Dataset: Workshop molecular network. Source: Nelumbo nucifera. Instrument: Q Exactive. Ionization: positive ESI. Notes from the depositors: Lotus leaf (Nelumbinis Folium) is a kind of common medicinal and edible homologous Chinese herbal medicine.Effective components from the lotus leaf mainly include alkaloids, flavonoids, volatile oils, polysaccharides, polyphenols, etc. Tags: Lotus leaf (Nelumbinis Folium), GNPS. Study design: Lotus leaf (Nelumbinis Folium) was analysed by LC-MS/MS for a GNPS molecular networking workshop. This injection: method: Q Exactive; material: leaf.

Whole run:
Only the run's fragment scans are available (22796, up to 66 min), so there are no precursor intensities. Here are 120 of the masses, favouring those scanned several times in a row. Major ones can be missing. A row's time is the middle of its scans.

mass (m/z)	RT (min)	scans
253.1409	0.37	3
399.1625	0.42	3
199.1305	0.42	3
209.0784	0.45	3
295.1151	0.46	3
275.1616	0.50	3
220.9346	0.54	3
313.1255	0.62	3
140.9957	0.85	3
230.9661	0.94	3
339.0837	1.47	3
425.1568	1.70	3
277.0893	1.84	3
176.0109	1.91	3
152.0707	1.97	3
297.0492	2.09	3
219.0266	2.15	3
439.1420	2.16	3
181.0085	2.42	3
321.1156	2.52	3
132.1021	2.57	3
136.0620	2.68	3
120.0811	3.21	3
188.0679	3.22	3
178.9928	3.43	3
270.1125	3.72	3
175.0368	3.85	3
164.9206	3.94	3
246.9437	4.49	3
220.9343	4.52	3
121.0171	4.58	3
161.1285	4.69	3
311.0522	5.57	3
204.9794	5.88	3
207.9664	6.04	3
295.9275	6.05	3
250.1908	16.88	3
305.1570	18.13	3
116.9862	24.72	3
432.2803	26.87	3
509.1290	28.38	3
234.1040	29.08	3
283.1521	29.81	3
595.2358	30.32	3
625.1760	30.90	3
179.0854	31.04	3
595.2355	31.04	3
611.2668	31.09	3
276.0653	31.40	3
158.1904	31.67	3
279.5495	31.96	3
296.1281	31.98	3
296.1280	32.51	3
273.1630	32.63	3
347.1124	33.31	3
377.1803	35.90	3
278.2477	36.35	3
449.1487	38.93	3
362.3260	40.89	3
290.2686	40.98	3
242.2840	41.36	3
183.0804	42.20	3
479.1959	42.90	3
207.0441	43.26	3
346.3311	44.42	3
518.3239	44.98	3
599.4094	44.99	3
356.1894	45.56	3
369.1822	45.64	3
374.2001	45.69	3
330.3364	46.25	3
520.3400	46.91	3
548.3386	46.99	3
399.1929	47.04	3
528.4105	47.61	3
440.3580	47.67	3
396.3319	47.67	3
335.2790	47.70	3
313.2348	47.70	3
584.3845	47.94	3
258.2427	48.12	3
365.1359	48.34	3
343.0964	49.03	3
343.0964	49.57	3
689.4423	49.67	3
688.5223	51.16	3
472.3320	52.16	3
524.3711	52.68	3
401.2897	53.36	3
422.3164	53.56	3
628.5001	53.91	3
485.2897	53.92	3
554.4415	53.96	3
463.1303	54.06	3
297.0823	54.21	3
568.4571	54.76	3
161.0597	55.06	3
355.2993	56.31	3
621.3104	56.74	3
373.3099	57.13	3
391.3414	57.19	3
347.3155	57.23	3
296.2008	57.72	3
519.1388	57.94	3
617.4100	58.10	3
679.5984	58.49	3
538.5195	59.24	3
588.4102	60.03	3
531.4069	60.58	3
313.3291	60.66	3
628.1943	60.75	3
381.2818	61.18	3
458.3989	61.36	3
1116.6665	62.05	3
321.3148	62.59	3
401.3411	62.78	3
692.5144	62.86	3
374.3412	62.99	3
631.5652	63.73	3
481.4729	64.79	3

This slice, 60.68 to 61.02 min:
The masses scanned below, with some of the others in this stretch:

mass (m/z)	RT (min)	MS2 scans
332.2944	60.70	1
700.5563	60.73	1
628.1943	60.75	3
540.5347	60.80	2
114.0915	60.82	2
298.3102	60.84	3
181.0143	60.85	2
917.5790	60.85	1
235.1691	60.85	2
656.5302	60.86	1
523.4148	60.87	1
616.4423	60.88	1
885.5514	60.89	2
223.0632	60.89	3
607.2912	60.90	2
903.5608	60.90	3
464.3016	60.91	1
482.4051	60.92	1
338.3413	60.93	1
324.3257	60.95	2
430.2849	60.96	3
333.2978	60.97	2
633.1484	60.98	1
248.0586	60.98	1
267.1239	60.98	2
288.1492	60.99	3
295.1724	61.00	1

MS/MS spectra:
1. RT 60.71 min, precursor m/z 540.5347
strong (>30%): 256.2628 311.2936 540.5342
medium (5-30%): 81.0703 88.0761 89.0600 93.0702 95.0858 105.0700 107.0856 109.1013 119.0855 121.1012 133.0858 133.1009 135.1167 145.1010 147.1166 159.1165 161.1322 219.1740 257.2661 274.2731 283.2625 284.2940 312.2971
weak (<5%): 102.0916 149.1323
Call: Ion formula probably C34H70NO3+.

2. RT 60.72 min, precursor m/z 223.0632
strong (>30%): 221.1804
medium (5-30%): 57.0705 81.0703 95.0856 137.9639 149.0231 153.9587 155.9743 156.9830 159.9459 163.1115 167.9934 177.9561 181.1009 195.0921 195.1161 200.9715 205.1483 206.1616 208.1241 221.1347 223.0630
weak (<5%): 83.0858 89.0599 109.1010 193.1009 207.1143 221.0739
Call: Low-mass fragments fit 95.0856 C7H11+, 81.0703 C6H9+.

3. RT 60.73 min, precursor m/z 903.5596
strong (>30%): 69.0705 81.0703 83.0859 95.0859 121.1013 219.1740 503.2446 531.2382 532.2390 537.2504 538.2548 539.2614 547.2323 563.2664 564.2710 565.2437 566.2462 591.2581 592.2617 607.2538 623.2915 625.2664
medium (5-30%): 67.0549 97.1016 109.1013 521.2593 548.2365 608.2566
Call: Low-mass fragments fit 121.1013 C9H13+, 109.1013 C8H13+, 97.1016 C7H13+, 95.0859 C7H11+, 83.0859 C6H11+, 81.0703 C6H9+.

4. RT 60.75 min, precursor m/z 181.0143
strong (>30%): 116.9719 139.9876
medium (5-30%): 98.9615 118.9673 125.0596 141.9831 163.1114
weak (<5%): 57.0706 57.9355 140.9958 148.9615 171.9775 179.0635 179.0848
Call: Reads as inorganic or metal-containing ion.

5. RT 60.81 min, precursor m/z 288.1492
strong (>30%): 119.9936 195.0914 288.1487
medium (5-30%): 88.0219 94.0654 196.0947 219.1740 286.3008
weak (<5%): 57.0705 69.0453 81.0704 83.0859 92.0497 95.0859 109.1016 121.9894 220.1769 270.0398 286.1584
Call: [M+H]+ of C19H17N3; a weak lead is Triphenylguanidine, c1ccc(N=C(Nc2ccccc2)Nc2ccccc2)cc1 or something close to it. Class: Benzene and substituted derivatives.
Possible structures for C19H17N3 [M+H]+ (probability): Triphenylguanidine, c1ccc(N=C(Nc2ccccc2)Nc2ccccc2)cc1 (0.47); C.I. Basic Red 9, N=C1C=CC(=C(c2ccc(N)cc2)c2ccc(N)cc2)C=C1 (0.03); something else (0.50)
Peak formulas, by exact mass: 288.1487 = precursor; 195.0914 = C13H11N2+ (C6H7N lost); 94.0654 = C6H8N+; 69.0453 = C3H5N2+

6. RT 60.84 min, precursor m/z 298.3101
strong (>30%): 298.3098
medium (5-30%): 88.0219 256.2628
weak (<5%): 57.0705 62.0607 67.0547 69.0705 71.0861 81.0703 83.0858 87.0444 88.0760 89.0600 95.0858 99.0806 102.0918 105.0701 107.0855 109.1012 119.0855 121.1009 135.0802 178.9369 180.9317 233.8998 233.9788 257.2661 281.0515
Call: Ion C19H40NO+, likely [M+H]+ of C19H39NO; structure open.
Possible structures for C19H39NO [M+H]+ (probability): Hexadecanoic acid propylamide, CCCCCCCCCCCCCCCC(=O)NCCC (0.14); Palmitoylisopropylamide, CCCCCCCCCCCCCCCC(=O)NC(C)C (0.05); something else (0.81)
Peak formulas, by exact mass: 298.3098 = precursor; 256.2628 = C16H34NO+ (C3H6 lost); 121.1009 = C9H13+; 109.1012 = C8H13+; 107.0855 = C8H11+; 102.0918 = C5H12NO+; 99.0806 = C6H11O+; 95.0858 = C7H11+; 88.0760 = C4H10NO+; 83.0858 = C6H11+; 81.0703 = C6H9+; 71.0861 = C5H11+; 69.0705 = C5H9+; 67.0547 = C5H7+; 62.0607 = C2H8NO+; 57.0705 = C4H9+

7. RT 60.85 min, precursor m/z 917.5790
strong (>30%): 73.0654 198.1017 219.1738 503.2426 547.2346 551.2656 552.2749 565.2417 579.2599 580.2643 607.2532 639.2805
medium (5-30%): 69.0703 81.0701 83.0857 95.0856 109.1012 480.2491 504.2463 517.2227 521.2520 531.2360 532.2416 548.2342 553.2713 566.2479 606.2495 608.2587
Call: Low-mass fragments fit 109.1012 C8H13+, 95.0856 C7H11+, 83.0857 C6H11+, 81.0701 C6H9+, 69.0703 C5H9+.

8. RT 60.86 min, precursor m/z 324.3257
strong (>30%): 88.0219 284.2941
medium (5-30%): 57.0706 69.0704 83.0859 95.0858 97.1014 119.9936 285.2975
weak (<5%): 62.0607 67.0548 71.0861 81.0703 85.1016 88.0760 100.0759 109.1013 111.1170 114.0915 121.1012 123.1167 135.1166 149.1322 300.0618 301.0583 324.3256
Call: Ion formula probably C21H42NO+.

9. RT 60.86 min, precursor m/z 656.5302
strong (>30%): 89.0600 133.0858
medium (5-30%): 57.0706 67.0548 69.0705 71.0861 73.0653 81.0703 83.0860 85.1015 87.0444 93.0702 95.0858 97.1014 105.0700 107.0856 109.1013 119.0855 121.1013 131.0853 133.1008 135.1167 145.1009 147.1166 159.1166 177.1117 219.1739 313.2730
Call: Ion C34H74NO10+, likely [M+NH4]+ of C34H70O10; structure open.
Possible structures for C34H70O10 [M+NH4]+ (probability): CCCCCCCCCCCCCCCCOCCOCCOCCOCCOCCOCCOCCOCCOCCO (0.15); something else (0.85)
Peak formulas, by exact mass: 219.1739 = C15H23O+; 159.1166 = C12H15+; 147.1166 = C11H15+; 145.1009 = C11H13+; 135.1167 = C10H15+; 133.1008 = C10H13+; 131.0853 = C10H11+; 121.1013 = C9H13+; 119.0855 = C9H11+; 109.1013 = C8H13+; 107.0856 = C8H11+; 105.0700 = C8H9+; 97.1014 = C7H13+; 95.0858 = C7H11+; 93.0702 = C7H9+; 87.0444 = C4H7O2+; 85.1015 = C6H13+; 83.0860 = C6H11+; 81.0703 = C6H9+; 73.0653 = C4H9O+; 71.0861 = C5H11+; 69.0705 = C5H9+; 67.0548 = C5H7+; 57.0706 = C4H9+

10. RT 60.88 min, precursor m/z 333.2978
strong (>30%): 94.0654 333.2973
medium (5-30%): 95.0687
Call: Ion formula probably C22H38NO+. The selected precursor is its M+1 isotope peak.

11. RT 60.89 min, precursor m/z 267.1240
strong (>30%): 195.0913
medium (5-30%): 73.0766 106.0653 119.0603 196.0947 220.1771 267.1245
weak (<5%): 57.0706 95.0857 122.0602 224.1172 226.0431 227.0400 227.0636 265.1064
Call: Ranked ion formulas (unconfirmed): C15H15N4O+ 0.90. If right, neutral C15H14N4O, [M+H]+. Under C15H15N4O+: fragments: 195.0913 C13H11N2+, 119.0603 C7H7N2+, 106.0653 C7H8N+, 73.0766 C3H9N2+.

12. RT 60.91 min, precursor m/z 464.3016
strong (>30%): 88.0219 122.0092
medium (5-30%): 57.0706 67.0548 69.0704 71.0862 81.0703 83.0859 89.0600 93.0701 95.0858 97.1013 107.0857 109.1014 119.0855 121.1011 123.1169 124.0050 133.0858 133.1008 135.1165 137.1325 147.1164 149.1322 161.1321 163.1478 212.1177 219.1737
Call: Low-mass fragments fit 149.1322 C11H17+, 137.1325 C10H17+, 135.1165 C10H15+, 133.1008 C10H13+, 133.0858 C6H13O3+, 123.1169 C9H15+, 121.1011 C9H13+, 119.0855 C9H11+, 109.1014 C8H13+, 107.0857 C8H11+, 97.1013 C7H13+, 95.0858 C7H11+, 93.0701 C7H9+, 89.0600 C4H9O2+, 83.0859 C6H11+, 81.0703 C6H9+, 69.0704 C5H9+, 67.0548 C5H7+. Commonly read as 89.0600 (polyethylene glycol unit), though other structures fit.

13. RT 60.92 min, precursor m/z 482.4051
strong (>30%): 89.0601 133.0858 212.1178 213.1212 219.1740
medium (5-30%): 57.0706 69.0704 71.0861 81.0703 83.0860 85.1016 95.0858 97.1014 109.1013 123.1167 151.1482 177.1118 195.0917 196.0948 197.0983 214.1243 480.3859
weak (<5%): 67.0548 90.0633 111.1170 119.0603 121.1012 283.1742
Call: Ion formula probably C25H56NO7+. The call may need more than this one scan.
Possible structures for C25H52O7 [M+NH4]+ (probability): CCCCCCCCCCCCCOCCOCCOCCOCCOCCOCCO (0.20); something else (0.80)
Peak formulas, by exact mass: 219.1740 = C15H23O+; 151.1482 = C11H19+; 123.1167 = C9H15+; 121.1012 = C9H13+; 111.1170 = C8H15+; 109.1013 = C8H13+; 97.1014 = C7H13+; 95.0858 = C7H11+; 85.1016 = C6H13+; 83.0860 = C6H11+; 81.0703 = C6H9+; 71.0861 = C5H11+; 69.0704 = C5H9+; 67.0548 = C5H7+; 57.0706 = C4H9+

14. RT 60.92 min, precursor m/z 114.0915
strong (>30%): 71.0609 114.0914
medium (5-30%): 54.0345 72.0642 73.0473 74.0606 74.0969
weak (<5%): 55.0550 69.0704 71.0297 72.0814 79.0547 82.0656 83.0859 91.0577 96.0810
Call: Ion C6H12NO+, likely [M+H]+ of C6H11NO; structure open.

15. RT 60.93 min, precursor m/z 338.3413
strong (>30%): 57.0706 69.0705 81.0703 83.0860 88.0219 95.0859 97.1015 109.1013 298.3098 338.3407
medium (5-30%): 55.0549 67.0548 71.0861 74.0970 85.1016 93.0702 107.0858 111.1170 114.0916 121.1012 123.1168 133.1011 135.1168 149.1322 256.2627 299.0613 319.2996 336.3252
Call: The ion is C22H44NO+.
Peak formulas, by exact mass: 338.3407 = precursor; 298.3098 = C19H40NO+ (C3H4 lost); 149.1322 = C11H17+; 135.1168 = C10H15+; 133.1011 = C10H13+; 123.1168 = C9H15+; 121.1012 = C9H13+; 114.0916 = C6H12NO+; 111.1170 = C8H15+; 109.1013 = C8H13+; 107.0858 = C8H11+; 97.1015 = C7H13+; 95.0859 = C7H11+; 93.0702 = C7H9+; 85.1016 = C6H13+; 83.0860 = C6H11+; 81.0703 = C6H9+; 74.0970 = C4H12N+; 71.0861 = C5H11+; 69.0705 = C5H9+; 67.0548 = C5H7+; 57.0706 = C4H9+; 55.0549 = C4H7+

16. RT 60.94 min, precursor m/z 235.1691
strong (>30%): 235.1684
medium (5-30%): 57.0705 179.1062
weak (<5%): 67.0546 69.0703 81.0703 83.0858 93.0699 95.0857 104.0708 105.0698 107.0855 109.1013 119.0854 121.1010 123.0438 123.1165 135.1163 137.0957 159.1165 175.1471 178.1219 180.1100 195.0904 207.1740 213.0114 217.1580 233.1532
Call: [M+H]+ of C15H22O2; a weak lead is 3,5-Ditert-butyl-4-hydroxybenzaldehyde, CC(C)(C)c1cc(C=O)cc(C(C)(C)C)c1O or something close to it.
Possible structures for C15H22O2 [M+H]+ (probability): 3,5-Ditert-butyl-4-hydroxybenzaldehyde, CC(C)(C)c1cc(C=O)cc(C(C)(C)C)c1O (0.40); 3,5-Di-tert-butylsalicylaldehyde, CC(C)(C)c1cc(C=O)c(O)c(C(C)(C)C)c1 (0.06); something else (0.54)
Peak formulas, by exact mass: 235.1684 = precursor; 217.1580 = C15H21O+ (H2O lost); 207.1740 = C14H23O+ (CO lost); 179.1062 = C11H15O2+ (C4H8 lost); 159.1165 = C12H15+ (C3H8O2 lost); 135.1163 = C10H15+; 123.0438 = C7H7O2+; 121.1010 = C9H13+; 119.0854 = C9H11+; 109.1013 = C8H13+; 107.0855 = C8H11+; 95.0857 = C7H11+; 93.0699 = C7H9+; 83.0858 = C6H11+; 81.0703 = C6H9+; 67.0546 = C5H7+; 57.0705 = C4H9+

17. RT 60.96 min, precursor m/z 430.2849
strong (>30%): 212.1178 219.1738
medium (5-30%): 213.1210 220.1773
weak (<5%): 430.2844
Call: Ion formula probably C28H36N3O+.
Possible structures for C28H35N3O [M+H]+ (probability): CC(C)(C)c1cc(CNC(=Nc2ccccc2)Nc2ccccc2)cc(C(C)(C)C)c1O (in silico) (0.13); something else (0.87)
Peak formulas, by exact mass: 430.2844 = precursor; 219.1738 = C15H23O+; 212.1178 = C13H14N3+

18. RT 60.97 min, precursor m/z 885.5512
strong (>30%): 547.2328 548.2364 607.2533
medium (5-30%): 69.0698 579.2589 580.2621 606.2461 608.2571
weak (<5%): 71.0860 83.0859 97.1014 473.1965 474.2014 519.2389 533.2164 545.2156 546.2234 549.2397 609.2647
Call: Ion formula probably C55H73N4O6+.

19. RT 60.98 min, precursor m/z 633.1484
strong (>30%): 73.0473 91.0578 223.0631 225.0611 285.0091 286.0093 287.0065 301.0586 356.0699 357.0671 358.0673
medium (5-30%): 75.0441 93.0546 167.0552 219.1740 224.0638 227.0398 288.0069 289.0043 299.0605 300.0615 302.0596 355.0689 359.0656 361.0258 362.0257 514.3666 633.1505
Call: Low-mass fragments fit 93.0546 C3H9O3+, 75.0441 C3H7O2+.

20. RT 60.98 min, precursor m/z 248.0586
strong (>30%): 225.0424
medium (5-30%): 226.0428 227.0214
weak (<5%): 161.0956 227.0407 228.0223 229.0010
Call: Reads as siloxane background ion.

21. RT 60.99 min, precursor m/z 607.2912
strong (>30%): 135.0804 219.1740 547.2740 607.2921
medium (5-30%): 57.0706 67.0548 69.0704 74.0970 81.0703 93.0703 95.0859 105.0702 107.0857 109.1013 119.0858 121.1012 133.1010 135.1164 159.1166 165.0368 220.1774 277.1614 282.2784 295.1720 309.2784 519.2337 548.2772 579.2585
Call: Low-mass fragments fit 159.1166 C12H15+, 135.0804 C9H11O+, 133.1010 C10H13+, 121.1012 C9H13+, 119.0858 C9H11+, 109.1013 C8H13+, 107.0857 C8H11+, 105.0702 C8H9+, 95.0859 C7H11+, 93.0703 C7H9+, 81.0703 C6H9+, 74.0970 C4H12N+, 69.0704 C5H9+.

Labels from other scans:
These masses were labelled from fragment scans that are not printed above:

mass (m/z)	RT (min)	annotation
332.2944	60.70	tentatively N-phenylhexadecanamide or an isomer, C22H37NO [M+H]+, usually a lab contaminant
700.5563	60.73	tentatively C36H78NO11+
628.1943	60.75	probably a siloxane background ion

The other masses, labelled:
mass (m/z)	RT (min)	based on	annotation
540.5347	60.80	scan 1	tentatively C34H70NO3+
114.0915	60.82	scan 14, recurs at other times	probably C6H11NO [M+H]+ (perhaps background, or a peak's tail)
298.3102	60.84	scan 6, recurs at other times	probably C19H39NO [M+H]+ (perhaps background, or a peak's tail)
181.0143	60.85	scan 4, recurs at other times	probably an inorganic or metal-containing ion (perhaps background, or a peak's tail)
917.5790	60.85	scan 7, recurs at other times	unlabelled (perhaps background, or a peak's tail)
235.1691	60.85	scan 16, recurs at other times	tentatively 3,5-Ditert-butyl-4-hydroxybenzaldehyde or an isomer, C15H22O2 [M+H]+, usually a lab contaminant (perhaps background, or a peak's tail)
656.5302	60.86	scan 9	probably C34H70O10 [M+NH4]+
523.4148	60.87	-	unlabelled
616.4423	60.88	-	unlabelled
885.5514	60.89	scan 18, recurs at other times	tentatively C55H73N4O6+ (perhaps background, or a peak's tail)
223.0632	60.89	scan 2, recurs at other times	unlabelled (perhaps background, or a peak's tail)
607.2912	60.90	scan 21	unlabelled
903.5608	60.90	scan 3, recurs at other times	unlabelled (perhaps background, or a peak's tail)
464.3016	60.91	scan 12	unlabelled
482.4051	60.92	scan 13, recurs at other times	tentatively C25H56NO7+ (perhaps background, or a peak's tail)
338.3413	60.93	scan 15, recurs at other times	C22H44NO+ (perhaps background, or a peak's tail)
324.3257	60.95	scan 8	tentatively C21H42NO+
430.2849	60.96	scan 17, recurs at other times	tentatively C28H36N3O+ (perhaps background, or a peak's tail)
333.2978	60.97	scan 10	perhaps an isotope peak of C22H38NO+
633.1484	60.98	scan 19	unlabelled
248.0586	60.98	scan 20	probably a siloxane background ion
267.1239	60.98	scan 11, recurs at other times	unlabelled (perhaps background, or a peak's tail)
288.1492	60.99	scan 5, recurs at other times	tentatively Triphenylguanidine or an isomer, C19H17N3 [M+H]+, usually a lab contaminant (perhaps background, or a peak's tail)
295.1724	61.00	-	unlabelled